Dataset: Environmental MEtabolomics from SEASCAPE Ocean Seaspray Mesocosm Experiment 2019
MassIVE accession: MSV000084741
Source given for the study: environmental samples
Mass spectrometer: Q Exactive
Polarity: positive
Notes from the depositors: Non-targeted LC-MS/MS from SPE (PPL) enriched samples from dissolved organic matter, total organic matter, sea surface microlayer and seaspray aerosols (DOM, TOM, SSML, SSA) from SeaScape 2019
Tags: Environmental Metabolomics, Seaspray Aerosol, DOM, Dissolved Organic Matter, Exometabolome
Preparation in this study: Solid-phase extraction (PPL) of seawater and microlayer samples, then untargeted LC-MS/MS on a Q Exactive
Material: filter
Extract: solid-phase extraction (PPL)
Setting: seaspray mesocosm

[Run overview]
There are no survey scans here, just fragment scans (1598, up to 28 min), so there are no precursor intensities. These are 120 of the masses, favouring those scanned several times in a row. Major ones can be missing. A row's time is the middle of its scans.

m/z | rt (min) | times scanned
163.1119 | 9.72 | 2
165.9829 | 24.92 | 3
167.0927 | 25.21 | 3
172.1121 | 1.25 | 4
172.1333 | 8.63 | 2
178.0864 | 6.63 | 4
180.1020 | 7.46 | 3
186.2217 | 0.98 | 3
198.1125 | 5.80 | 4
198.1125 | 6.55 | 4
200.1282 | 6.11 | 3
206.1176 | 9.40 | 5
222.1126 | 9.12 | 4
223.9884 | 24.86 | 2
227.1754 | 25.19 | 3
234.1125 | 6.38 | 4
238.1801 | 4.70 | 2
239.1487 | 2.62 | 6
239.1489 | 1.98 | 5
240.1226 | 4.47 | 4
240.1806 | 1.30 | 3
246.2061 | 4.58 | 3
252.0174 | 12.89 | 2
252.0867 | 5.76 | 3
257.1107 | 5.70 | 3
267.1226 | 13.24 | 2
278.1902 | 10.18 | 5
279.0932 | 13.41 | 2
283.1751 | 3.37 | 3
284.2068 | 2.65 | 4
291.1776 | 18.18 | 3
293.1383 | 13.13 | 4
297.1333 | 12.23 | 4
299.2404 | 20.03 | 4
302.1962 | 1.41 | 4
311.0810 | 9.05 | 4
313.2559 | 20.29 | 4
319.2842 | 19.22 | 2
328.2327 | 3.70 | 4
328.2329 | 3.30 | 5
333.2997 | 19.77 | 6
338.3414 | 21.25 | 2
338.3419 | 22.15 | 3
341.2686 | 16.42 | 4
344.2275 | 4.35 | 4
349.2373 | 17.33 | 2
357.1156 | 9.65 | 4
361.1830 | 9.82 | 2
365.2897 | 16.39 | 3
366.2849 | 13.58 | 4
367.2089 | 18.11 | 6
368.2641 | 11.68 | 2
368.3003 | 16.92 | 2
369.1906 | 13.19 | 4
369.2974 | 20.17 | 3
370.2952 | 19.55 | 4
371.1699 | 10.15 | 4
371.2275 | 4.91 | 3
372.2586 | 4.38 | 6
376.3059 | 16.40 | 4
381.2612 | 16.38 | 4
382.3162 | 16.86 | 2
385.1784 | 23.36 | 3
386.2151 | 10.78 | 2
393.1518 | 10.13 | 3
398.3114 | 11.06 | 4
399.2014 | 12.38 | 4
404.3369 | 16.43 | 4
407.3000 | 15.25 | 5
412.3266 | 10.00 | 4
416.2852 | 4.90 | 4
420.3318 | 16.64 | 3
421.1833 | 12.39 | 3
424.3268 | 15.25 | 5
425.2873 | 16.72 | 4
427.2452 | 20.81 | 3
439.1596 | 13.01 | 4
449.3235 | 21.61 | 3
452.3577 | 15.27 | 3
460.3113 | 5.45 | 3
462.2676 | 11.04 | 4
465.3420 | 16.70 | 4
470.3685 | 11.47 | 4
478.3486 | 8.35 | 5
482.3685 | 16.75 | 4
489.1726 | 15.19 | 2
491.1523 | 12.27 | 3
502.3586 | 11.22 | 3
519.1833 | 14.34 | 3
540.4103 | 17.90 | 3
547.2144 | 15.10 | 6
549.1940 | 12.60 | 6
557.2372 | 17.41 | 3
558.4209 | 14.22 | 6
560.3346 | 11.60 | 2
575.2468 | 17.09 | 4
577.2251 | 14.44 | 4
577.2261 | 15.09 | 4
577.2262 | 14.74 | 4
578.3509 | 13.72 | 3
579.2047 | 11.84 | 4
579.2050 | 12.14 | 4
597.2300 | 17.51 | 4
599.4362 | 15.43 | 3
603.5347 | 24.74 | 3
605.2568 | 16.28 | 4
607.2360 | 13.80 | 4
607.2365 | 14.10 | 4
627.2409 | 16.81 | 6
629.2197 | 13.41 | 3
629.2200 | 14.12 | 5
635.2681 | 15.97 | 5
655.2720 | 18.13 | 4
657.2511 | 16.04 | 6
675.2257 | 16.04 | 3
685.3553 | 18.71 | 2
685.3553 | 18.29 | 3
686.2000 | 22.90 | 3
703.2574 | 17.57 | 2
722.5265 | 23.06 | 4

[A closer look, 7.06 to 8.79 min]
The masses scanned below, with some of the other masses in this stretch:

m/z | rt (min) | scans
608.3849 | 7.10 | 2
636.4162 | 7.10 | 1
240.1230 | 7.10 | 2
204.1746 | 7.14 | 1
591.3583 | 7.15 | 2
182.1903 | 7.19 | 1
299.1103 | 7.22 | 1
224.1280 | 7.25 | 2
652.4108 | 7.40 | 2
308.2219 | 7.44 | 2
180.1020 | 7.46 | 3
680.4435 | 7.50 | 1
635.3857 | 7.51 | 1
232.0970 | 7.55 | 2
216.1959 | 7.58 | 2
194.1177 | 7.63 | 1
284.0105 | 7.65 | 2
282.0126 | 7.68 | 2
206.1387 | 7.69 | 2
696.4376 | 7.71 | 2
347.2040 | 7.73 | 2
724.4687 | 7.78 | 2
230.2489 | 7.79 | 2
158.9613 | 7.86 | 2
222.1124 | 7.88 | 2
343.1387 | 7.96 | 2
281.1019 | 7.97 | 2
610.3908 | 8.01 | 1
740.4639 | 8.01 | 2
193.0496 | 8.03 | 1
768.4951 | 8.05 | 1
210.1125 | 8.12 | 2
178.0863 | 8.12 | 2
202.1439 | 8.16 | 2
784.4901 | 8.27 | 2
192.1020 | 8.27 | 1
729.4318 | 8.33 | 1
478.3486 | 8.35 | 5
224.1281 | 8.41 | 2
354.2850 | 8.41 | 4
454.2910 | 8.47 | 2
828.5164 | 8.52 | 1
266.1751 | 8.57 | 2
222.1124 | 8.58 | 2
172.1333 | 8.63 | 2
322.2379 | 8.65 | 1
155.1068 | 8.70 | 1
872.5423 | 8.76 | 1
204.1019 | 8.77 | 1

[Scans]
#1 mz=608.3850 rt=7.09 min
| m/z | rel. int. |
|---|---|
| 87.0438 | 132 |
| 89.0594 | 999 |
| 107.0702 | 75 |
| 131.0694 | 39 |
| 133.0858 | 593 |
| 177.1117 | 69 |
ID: [M+NH4]+ of C26H54O14: HO-PEG13-OH, OCCOCCOCCOCCOCCOCCOCCOCCOCCOCCOCCOCCOCCO. Class: Organooxygen compounds.
Ranked candidates for C26H54O14 [M+NH4]+: 96% HO-PEG13-OH, OCCOCCOCCOCCOCCOCCOCCOCCOCCOCCOCCOCCOCCO | 4% other
Peak assignments: 87.0438 C4H7O2+ | 89.0594 C4H9O2+ (piece *CCOCCO) | 107.0702 C4H11O3+ (piece *OCCOCCO) | 133.0858 C6H13O3+ (piece *CCOCCOCCO) | 177.1117 C8H17O4+ (piece *CCOCCOCCOCCO)

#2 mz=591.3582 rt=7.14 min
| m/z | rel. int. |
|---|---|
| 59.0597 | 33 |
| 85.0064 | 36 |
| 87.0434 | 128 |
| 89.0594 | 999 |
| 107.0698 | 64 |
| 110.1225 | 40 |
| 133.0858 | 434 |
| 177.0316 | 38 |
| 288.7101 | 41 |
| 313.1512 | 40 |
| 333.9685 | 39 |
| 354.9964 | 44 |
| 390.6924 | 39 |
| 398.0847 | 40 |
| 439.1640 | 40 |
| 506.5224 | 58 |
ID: Elutes with scan 1, and the two masses fit one molecule, C26H54O14, as [M+NH4]+ there and [M+H]+ here. Tentatively HO-PEG13-OH, OCCOCCOCCOCCOCCOCCOCCOCCOCCOCCOCCOCCOCCO or a related isomer (C26H54O14, [M+H]+). Another ion of the same compound would help confirm this.
Peak assignments: 87.0434 C4H7O2+ | 89.0594 C4H9O2+ | 107.0698 C4H11O3+ | 133.0858 C6H13O3+

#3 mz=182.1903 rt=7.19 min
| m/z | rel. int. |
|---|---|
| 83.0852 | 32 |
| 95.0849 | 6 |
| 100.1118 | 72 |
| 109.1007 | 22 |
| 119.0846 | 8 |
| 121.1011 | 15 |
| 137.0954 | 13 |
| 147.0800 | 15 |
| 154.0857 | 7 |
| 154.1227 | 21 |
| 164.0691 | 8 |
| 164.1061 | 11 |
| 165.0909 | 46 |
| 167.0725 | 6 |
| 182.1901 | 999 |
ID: Ion formula C12H24N+; adduct and structure open.

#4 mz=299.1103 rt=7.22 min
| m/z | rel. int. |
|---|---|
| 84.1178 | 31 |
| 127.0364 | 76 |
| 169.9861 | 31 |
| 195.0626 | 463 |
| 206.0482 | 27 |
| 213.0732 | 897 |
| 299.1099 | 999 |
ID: [M+Na]+ of C12H20O7, probably 3R-[3R-(3R-Hydroxybutyryloxy)-butyryloxy)buteric acid, CC(O)CC(=O)OC(C)CC(=O)OC(C)CC(=O)O.
Ranked candidates for C12H20O7 [M+Na]+: 71% 3R-[3R-(3R-Hydroxybutyryloxy)-butyryloxy)buteric acid, CC(O)CC(=O)OC(C)CC(=O)OC(C)CC(=O)O | 29% other
Peak assignments: 127.0364 C4H8NaO3+ loss of C8H12O4 | 195.0626 C8H12NaO4+ loss of C4H8O3 | 213.0732 C8H14NaO5+ loss of C4H6O2 | 299.1099 C12H20NaO7+ (precursor)

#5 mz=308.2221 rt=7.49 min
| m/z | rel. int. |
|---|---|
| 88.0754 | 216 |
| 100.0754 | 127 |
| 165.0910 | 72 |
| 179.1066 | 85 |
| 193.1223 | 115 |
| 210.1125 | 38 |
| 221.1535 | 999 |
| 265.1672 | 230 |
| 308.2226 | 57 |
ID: Likely formula C18H29NO3 ([M+H]+, ion C18H30NO3+).
Peak assignments: 88.0754 C4H10NO+ | 100.0754 C5H10NO+ | 165.0910 C10H13O2+ loss of C8H17NO | 179.1066 C11H15O2+ loss of C7H15NO | 193.1223 C12H17O2+ loss of C6H13NO | 221.1535 C14H21O2+ loss of C4H9NO | 265.1672 C15H23NO3+• | 308.2226 C18H30NO3+ (precursor)

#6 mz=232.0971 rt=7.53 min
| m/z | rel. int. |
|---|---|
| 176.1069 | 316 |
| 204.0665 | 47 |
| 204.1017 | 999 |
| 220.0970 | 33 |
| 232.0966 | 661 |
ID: Best ion formula, uncertain: C13H14NO3+.
Peak assignments: 176.1069 C11H14NO+ loss of C2O2 | 204.1017 C12H14NO2+ loss of CO | 232.0966 C13H14NO3+ (precursor)

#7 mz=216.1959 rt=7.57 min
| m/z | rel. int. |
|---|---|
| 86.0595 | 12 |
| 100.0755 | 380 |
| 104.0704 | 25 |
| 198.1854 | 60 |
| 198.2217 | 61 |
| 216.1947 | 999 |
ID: Likely formula C12H25NO2 ([M+H]+, ion C12H26NO2+).
Peak assignments: 100.0755 C5H10NO+ loss of C7H16O | 104.0704 C4H10NO2+ loss of C8H16 | 198.1854 C12H24NO+ loss of H2O | 216.1947 C12H26NO2+ (precursor)

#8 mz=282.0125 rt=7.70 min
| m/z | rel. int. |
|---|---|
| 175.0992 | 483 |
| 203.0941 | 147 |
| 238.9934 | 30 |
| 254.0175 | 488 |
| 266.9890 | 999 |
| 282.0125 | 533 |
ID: Likely formula C12H12BrNO2 ([M+H]+, ion C12H13BrNO2+). Class: Indoles and derivatives.
Peak assignments: 175.0992 C11H13NO+• | 203.0941 C12H13NO2+• | 254.0175 C11H13BrNO+ loss of CO | 266.9890 C11H10BrNO2+• | 282.0125 C12H13BrNO2+ (precursor)

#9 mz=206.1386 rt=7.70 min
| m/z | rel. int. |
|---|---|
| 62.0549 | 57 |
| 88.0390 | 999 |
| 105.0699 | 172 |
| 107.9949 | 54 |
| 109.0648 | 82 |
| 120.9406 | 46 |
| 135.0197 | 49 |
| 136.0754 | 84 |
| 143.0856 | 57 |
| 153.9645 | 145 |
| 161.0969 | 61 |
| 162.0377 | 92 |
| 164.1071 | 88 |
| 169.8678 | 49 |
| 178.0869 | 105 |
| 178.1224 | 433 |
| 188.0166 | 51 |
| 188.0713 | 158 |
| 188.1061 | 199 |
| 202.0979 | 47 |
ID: Likely formula C9H19NO4 ([M+H]+, ion C9H20NO4+). Class: Carboxylic acids and derivatives.
Peak assignments: 88.0390 C3H6NO2+ loss of C6H14O2 | 105.0699 C8H9+ | 109.0648 C7H9O+ | 136.0754 C8H10NO+

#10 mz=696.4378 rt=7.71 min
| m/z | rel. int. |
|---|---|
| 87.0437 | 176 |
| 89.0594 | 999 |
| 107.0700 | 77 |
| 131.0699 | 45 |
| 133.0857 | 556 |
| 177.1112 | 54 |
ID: [M+NH4]+ of C30H62O16, probably HO-PEG15-OH, OCCOCCOCCOCCOCCOCCOCCOCCOCCOCCOCCOCCOCCOCCOCCO. Class: Organooxygen compounds.
Ranked candidates for C30H62O16 [M+NH4]+: 88% HO-PEG15-OH, OCCOCCOCCOCCOCCOCCOCCOCCOCCOCCOCCOCCOCCOCCOCCO | 12% other
Peak assignments: 87.0437 C4H7O2+ | 89.0594 C4H9O2+ (piece *CCOCCO) | 107.0700 C4H11O3+ (piece *OCCOCCO) | 131.0699 C6H11O3+ | 133.0857 C6H13O3+ (piece *CCOCCOCCO) | 177.1112 C8H17O4+ (piece *CCOCCOCCOCCO)

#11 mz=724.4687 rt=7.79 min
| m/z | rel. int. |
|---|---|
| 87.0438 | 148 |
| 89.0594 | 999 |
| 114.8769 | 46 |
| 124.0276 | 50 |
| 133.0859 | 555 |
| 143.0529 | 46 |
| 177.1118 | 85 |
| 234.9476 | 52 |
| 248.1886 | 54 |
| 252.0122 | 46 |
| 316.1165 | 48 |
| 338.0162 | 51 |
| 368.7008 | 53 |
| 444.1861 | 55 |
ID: Best ion formula, uncertain: C32H70NO16+.
Ranked candidates for C32H66O16 [M+NH4]+: 11% OCCOCCOCCOCCOCCOCCOCCOCCCCOCCOCCOCCOCCOCCOCCOCCO (in silico) | 4% CCOCCOCCOCCOCCOCCOCCOCCOCCOCCOCCOCCOCCOCCOCCOCCO | 85% other
Peak assignments: 87.0438 C4H7O2+ | 89.0594 C4H9O2+ | 133.0859 C6H13O3+ | 177.1118 C8H17O4+

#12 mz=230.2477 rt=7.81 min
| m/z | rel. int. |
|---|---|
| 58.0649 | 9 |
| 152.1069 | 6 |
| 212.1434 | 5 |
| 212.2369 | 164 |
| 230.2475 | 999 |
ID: Likely formula C14H31NO ([M+H]+, ion C14H32NO+).
Ranked candidates for C14H31NO [M+H]+: 28% 12-(dimethylamino)dodecan-6-ol, CCCCCC(O)CCCCCCN(C)C | 8% 12-(dimethylamino)dodecan-2-ol, CC(O)CCCCCCCCCCN(C)C | 6% 1-(dimethylamino)dodecan-2-ol, CCCCCCCCCCC(O)CN(C)C | 3% CCCCCCCC(O)C(CC)CN(C)C (in silico) | 55% other
Peak assignments: 58.0649 C3H8N+ loss of C11H24O | 212.2369 C14H30N+ loss of H2O | 230.2475 C14H32NO+ (precursor)

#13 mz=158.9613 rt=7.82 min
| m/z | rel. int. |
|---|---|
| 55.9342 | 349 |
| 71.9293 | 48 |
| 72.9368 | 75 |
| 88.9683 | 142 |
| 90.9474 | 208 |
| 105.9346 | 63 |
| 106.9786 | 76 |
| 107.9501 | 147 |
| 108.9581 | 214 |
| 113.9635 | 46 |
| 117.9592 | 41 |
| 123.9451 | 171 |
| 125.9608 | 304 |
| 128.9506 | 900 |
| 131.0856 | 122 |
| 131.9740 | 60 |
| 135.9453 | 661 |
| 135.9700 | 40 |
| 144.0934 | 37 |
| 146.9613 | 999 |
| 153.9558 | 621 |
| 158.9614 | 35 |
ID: Reads as salt cluster ion.

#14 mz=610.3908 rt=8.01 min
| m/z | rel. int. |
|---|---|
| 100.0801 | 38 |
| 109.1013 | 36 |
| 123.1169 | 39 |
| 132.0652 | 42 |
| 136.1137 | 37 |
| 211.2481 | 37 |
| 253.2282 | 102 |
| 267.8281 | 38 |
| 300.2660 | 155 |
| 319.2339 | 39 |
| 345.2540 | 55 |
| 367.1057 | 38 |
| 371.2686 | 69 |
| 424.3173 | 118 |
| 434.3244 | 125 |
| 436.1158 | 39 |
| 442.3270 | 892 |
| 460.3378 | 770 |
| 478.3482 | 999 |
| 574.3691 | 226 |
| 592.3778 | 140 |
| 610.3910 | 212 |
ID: [M+NH4]+ of C26H54O14; best candidate, uncertain: HO-PEG13-OH, OCCOCCOCCOCCOCCOCCOCCOCCOCCOCCOCCOCCOCCO. The selected precursor is its M+2 isotope peak.

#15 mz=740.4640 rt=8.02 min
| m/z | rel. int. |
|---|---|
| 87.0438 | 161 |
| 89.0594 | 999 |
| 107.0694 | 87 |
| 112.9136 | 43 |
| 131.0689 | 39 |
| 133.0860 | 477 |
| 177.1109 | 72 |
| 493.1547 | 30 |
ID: [M+NH4]+ of C32H66O17, probably HO-PEG16-OH, OCCOCCOCCOCCOCCOCCOCCOCCOCCOCCOCCOCCOCCOCCOCCOCCO. Class: Organooxygen compounds.
Ranked candidates for C32H66O17 [M+NH4]+: 83% HO-PEG16-OH, OCCOCCOCCOCCOCCOCCOCCOCCOCCOCCOCCOCCOCCOCCOCCOCCO | 17% other
Peak assignments: 87.0438 C4H7O2+ | 89.0594 C4H9O2+ (piece *CCOCCO) | 107.0694 C4H11O3+ (piece *OCCOCCO) | 133.0860 C6H13O3+ (piece *CCOCCOCCO) | 177.1109 C8H17O4+ (piece *CCOCCOCCOCCO)

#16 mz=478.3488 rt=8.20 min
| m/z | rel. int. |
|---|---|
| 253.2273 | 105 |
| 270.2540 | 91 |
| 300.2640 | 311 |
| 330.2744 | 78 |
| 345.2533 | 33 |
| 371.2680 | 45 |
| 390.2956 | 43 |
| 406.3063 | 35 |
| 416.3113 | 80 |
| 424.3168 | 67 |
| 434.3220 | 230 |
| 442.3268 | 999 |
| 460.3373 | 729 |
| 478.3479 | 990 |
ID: Neutral losses: H2O to 460.3373, 2 H2O to 442.3268. Tentative formulas, best first: C23H48N3O7+, score 0.34. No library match.

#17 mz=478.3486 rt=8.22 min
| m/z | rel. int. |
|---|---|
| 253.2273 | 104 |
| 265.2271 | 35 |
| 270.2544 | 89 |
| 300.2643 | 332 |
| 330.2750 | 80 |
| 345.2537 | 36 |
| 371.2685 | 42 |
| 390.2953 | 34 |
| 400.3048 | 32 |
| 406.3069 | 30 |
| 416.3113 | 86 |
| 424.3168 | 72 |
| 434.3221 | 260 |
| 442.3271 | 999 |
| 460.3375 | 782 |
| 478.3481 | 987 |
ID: Neutral losses: H2O to 460.3375, 2 H2O to 442.3271. Tentative formulas, best first: C23H48N3O7+, score 0.39. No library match.

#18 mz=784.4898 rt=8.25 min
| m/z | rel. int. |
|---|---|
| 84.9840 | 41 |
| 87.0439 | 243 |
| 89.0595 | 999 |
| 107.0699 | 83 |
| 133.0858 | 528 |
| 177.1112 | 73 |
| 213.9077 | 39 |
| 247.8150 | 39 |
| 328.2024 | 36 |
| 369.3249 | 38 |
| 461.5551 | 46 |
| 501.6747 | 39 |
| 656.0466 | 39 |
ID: [M+NH4]+ of C34H70O18, probably HO-PEG17-OH, OCCOCCOCCOCCOCCOCCOCCOCCOCCOCCOCCOCCOCCOCCOCCOCCOCCO. Class: Organooxygen compounds.
Ranked candidates for C34H70O18 [M+NH4]+: 86% HO-PEG17-OH, OCCOCCOCCOCCOCCOCCOCCOCCOCCOCCOCCOCCOCCOCCOCCOCCOCCO | 14% other
Peak assignments: 87.0439 C4H7O2+ | 89.0595 C4H9O2+ (piece *CCOCCO) | 107.0699 C4H11O3+ (piece *OCCOCCO) | 133.0858 C6H13O3+ (piece *CCOCCOCCO) | 177.1112 C8H17O4+ (piece *CCOCCOCCOCCO)

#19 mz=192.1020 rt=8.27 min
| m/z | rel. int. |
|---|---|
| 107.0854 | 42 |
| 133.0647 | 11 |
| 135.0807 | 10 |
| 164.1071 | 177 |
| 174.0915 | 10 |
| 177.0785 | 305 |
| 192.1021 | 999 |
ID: Ion formula C11H14NO2+; adduct and structure open.
Peak assignments: 107.0854 C8H11+ loss of C3H3NO2 | 164.1071 C10H14NO+ loss of CO | 177.0785 C10H11NO2+• | 192.1021 C11H14NO2+ (precursor)

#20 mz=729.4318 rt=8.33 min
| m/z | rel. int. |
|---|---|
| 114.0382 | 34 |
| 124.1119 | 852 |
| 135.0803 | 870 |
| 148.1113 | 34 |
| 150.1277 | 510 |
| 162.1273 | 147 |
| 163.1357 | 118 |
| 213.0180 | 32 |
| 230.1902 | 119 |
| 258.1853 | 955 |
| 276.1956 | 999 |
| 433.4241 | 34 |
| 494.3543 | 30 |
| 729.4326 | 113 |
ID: Best ion formula, uncertain: C40H61N2O10+.
Peak assignments: 124.1119 C8H14N+ | 135.0803 C9H11O+ | 150.1277 C10H16N+ | 162.1273 C11H16N+ | 163.1357 C11H17N+• | 230.1902 C16H24N+ | 258.1853 C17H24NO+ | 276.1956 C17H26NO2+ | 729.4326 C40H61N2O10+ (precursor)

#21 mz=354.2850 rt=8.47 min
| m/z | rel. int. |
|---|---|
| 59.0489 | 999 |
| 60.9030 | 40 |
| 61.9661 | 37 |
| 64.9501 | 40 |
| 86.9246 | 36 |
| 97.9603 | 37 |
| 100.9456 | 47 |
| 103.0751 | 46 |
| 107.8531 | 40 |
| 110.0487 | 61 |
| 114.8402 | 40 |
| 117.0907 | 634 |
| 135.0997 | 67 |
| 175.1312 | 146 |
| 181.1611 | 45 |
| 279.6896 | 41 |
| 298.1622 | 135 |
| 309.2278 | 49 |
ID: Best ion formula, uncertain: C17H40NO6+. A better scan would help confirm this.
Peak assignments: 59.0489 C3H7O+ | 103.0751 C5H11O2+ | 117.0907 C6H13O2+ | 309.2278 C15H33O6+ loss of C2H7N

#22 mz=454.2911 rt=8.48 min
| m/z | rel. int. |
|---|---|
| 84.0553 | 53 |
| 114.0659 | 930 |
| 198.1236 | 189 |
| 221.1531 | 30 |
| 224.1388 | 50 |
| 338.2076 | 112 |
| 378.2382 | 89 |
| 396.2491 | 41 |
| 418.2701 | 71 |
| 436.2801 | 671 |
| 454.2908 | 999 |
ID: Likely formula C23H39N3O6 ([M+H]+, ion C23H40N3O6+).
Peak assignments: 84.0553 C3H6N3+ | 114.0659 C4H8N3O+ | 198.1236 C9H16N3O2+ | 224.1388 C11H18N3O2+ | 338.2076 C17H28N3O4+ loss of C6H12O2 | 378.2382 C20H32N3O4+ loss of C3H8O2 | 396.2491 C20H34N3O5+ loss of C3H6O | 418.2701 C23H36N3O4+ loss of 2 H2O | 436.2801 C23H38N3O5+ loss of H2O | 454.2908 C23H40N3O6+ (precursor)

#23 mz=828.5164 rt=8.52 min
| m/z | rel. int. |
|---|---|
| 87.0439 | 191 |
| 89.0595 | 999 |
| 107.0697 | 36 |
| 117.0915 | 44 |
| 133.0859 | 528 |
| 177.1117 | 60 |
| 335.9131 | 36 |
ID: [M+NH4]+ of C36H74O19; best candidate, uncertain: OCCOCCOCCOCCOCCOCCOCCOCCOCCOCCOCCOCCOCCOCCOCCOCCOCCOCCO. Class: Organooxygen compounds.
Ranked candidates for C36H74O19 [M+NH4]+: 68% OCCOCCOCCOCCOCCOCCOCCOCCOCCOCCOCCOCCOCCOCCOCCOCCOCCOCCO | 32% other
Peak assignments: 87.0439 C4H7O2+ | 89.0595 C4H9O2+ | 117.0915 C6H13O2+ | 133.0859 C6H13O3+ | 177.1117 C8H17O4+

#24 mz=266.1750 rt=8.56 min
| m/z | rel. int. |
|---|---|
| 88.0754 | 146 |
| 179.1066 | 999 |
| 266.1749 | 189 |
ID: Ion formula C15H24NO3+; adduct and structure open.
Peak assignments: 88.0754 C4H10NO+ loss of C11H14O2 | 179.1066 C11H15O2+ loss of C4H9NO | 266.1749 C15H24NO3+ (precursor)

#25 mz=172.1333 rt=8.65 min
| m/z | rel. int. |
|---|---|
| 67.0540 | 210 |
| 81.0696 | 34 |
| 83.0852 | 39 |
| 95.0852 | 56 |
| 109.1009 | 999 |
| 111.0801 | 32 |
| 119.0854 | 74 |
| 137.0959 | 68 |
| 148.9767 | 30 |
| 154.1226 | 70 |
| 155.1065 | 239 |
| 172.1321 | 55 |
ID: Ion formula C9H18NO2+; adduct and structure open.
Peak assignments: 67.0540 C5H7+ loss of C4H11NO2 | 95.0852 C7H11+ loss of C2H7NO2 | 109.1009 C8H13+ loss of CH5NO2 | 119.0854 C9H11+ loss of 2 H2O + NH3 | 137.0959 C9H13O+ loss of H2O + NH3 | 154.1226 C9H16NO+ loss of H2O | 155.1065 C9H15O2+ loss of NH3 | 172.1321 C9H18NO2+ (precursor)

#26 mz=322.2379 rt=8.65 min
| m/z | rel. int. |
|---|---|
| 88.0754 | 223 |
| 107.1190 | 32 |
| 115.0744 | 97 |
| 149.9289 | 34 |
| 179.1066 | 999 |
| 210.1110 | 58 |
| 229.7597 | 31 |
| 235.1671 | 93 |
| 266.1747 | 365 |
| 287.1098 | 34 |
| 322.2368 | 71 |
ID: Likely formula C19H31NO3 ([M+H]+, ion C19H32NO3+).
Peak assignments: 88.0754 C4H10NO+ | 115.0744 C6H11O2+ | 179.1066 C11H15O2+ loss of C8H17NO | 266.1747 C15H24NO3+ loss of C4H8 | 322.2368 C19H32NO3+ (precursor)

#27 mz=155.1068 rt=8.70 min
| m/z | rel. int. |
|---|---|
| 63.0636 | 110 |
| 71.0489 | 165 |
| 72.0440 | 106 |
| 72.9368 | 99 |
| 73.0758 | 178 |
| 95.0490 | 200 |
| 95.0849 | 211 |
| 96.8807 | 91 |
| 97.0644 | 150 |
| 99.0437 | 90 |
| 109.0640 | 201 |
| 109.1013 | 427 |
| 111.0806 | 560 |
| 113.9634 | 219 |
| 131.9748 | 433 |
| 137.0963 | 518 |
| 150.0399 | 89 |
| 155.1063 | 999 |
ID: Ion formula C9H15O2+; adduct and structure open.
Ranked candidates for C9H14O2 [M+H]+: 14% 4-butylcyclopentane-1,3-dione, CCCCC1CC(=O)CC1=O | 4% 6,6-dimethylbicyclo[3.1.1]hept-2-ene-2,4-diol, CC1(C)C2CC1C(O)C=C2O | 82% other
Peak assignments: 71.0489 C4H7O+ loss of C5H8O | 95.0490 C6H7O+ loss of C3H8O | 95.0849 C7H11+ loss of C2H4O2 | 97.0644 C6H9O+ loss of C3H6O | 99.0437 C5H7O2+ loss of C4H8 | 109.0640 C7H9O+ loss of C2H6O | 109.1013 C8H13+ loss of CH2O2 | 111.0806 C7H11O+ loss of C2H4O | 137.0963 C9H13O+ loss of H2O | 155.1063 C9H15O2+ (precursor)

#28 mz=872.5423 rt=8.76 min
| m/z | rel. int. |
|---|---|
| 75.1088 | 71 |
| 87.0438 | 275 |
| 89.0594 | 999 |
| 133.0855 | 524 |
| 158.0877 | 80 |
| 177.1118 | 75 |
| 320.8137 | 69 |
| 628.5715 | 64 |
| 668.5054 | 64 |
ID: [M+NH4]+ of C38H78O20, probably OCCOCCOCCOCCOCCOCCOCCOCCOCCOCCOCCOCCOCCOCCOCCOCCOCCOCCOCCO. Class: Organooxygen compounds.
Ranked candidates for C38H78O20 [M+NH4]+: 72% OCCOCCOCCOCCOCCOCCOCCOCCOCCOCCOCCOCCOCCOCCOCCOCCOCCOCCOCCO | 28% other
Peak assignments: 87.0438 C4H7O2+ | 89.0594 C4H9O2+ (piece *CCOCCO) | 133.0855 C6H13O3+ (piece *CCOCCOCCO) | 177.1118 C8H17O4+ (piece *CCOCCOCCOCCO)

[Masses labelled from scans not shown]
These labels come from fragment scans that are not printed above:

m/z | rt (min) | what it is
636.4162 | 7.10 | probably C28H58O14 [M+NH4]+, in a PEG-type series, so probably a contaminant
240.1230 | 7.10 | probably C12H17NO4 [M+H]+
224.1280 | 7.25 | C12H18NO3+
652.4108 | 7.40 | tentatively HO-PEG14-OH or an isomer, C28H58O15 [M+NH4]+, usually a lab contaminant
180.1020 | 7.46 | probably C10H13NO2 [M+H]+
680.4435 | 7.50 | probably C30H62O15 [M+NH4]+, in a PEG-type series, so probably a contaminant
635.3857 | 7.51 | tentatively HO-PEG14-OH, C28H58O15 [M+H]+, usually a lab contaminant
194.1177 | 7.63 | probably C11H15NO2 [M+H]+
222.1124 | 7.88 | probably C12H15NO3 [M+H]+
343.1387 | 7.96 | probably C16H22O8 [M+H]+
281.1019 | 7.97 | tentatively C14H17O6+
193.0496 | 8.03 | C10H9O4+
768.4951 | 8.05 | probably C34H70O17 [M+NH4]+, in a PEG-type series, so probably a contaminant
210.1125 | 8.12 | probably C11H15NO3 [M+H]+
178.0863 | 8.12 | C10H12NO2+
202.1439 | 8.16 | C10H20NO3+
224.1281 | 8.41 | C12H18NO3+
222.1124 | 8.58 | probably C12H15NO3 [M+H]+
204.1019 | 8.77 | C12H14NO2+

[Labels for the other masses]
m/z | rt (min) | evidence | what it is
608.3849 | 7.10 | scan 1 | HO-PEG13-OH, C26H54O14 [M+NH4]+, usually a lab contaminant
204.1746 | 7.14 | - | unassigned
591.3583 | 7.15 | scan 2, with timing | probably [M+H]+ of the molecule that gives 608.3849 (HO-PEG13-OH), usually a lab contaminant
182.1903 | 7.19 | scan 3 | probably C12H24N+
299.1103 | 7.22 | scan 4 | likely 3R-[3R-(3R-Hydroxybutyryloxy)-butyryloxy)buteric acid, C12H20O7 [M+Na]+
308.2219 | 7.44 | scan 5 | probably C18H29NO3 [M+H]+
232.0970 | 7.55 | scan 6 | tentatively C13H14NO3+
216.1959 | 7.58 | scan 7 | probably C12H25NO2 [M+H]+
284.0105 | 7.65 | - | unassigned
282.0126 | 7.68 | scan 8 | probably C12H12BrNO2 [M+H]+
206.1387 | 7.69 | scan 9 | probably C9H19NO4 [M+H]+
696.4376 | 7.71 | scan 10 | likely HO-PEG15-OH, C30H62O16 [M+NH4]+, usually a lab contaminant
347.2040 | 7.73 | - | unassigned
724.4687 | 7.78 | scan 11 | tentatively C32H70NO16+, in a PEG-type series, so probably a contaminant
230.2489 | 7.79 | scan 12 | probably C14H31NO [M+H]+
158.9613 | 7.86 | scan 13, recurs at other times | probably a salt cluster ion (perhaps background, or a peak's tail)
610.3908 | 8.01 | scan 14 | perhaps an isotope peak of C26H58NO14+
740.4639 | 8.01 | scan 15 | likely HO-PEG16-OH, C32H66O17 [M+NH4]+, usually a lab contaminant
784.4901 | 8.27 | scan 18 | likely HO-PEG17-OH, C34H70O18 [M+NH4]+, usually a lab contaminant
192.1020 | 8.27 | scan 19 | C11H14NO2+
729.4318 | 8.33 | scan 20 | tentatively C40H61N2O10+
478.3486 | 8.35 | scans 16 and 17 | unassigned
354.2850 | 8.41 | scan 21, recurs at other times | tentatively C17H40NO6+ (perhaps background, or a peak's tail)
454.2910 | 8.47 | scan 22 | probably C23H39N3O6 [M+H]+
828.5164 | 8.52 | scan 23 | tentatively OCCOCCOCCOCCOCCOCCOCCOCCOCCOCCOCCOCCOCCOCCOCCOCCOCCOCCO, C36H74O19 [M+NH4]+, usually a lab contaminant
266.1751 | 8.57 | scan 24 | C15H24NO3+
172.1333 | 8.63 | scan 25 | C9H18NO2+
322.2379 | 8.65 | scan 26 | probably C19H31NO3 [M+H]+
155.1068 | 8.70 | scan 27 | C9H15O2+
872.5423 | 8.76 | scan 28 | likely OCCOCCOCCOCCOCCOCCOCCOCCOCCOCCOCCOCCOCCOCCOCCOCCOCCOCCOCCO, C38H78O20 [M+NH4]+, usually a lab contaminant

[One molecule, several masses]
- At 7.10 min, 2 masses probably come from one molecule, HO-PEG13-OH (C26H54O14), usually a lab contaminant: 608.3849 [M+NH4]+ and 591.3583 [M+H]+.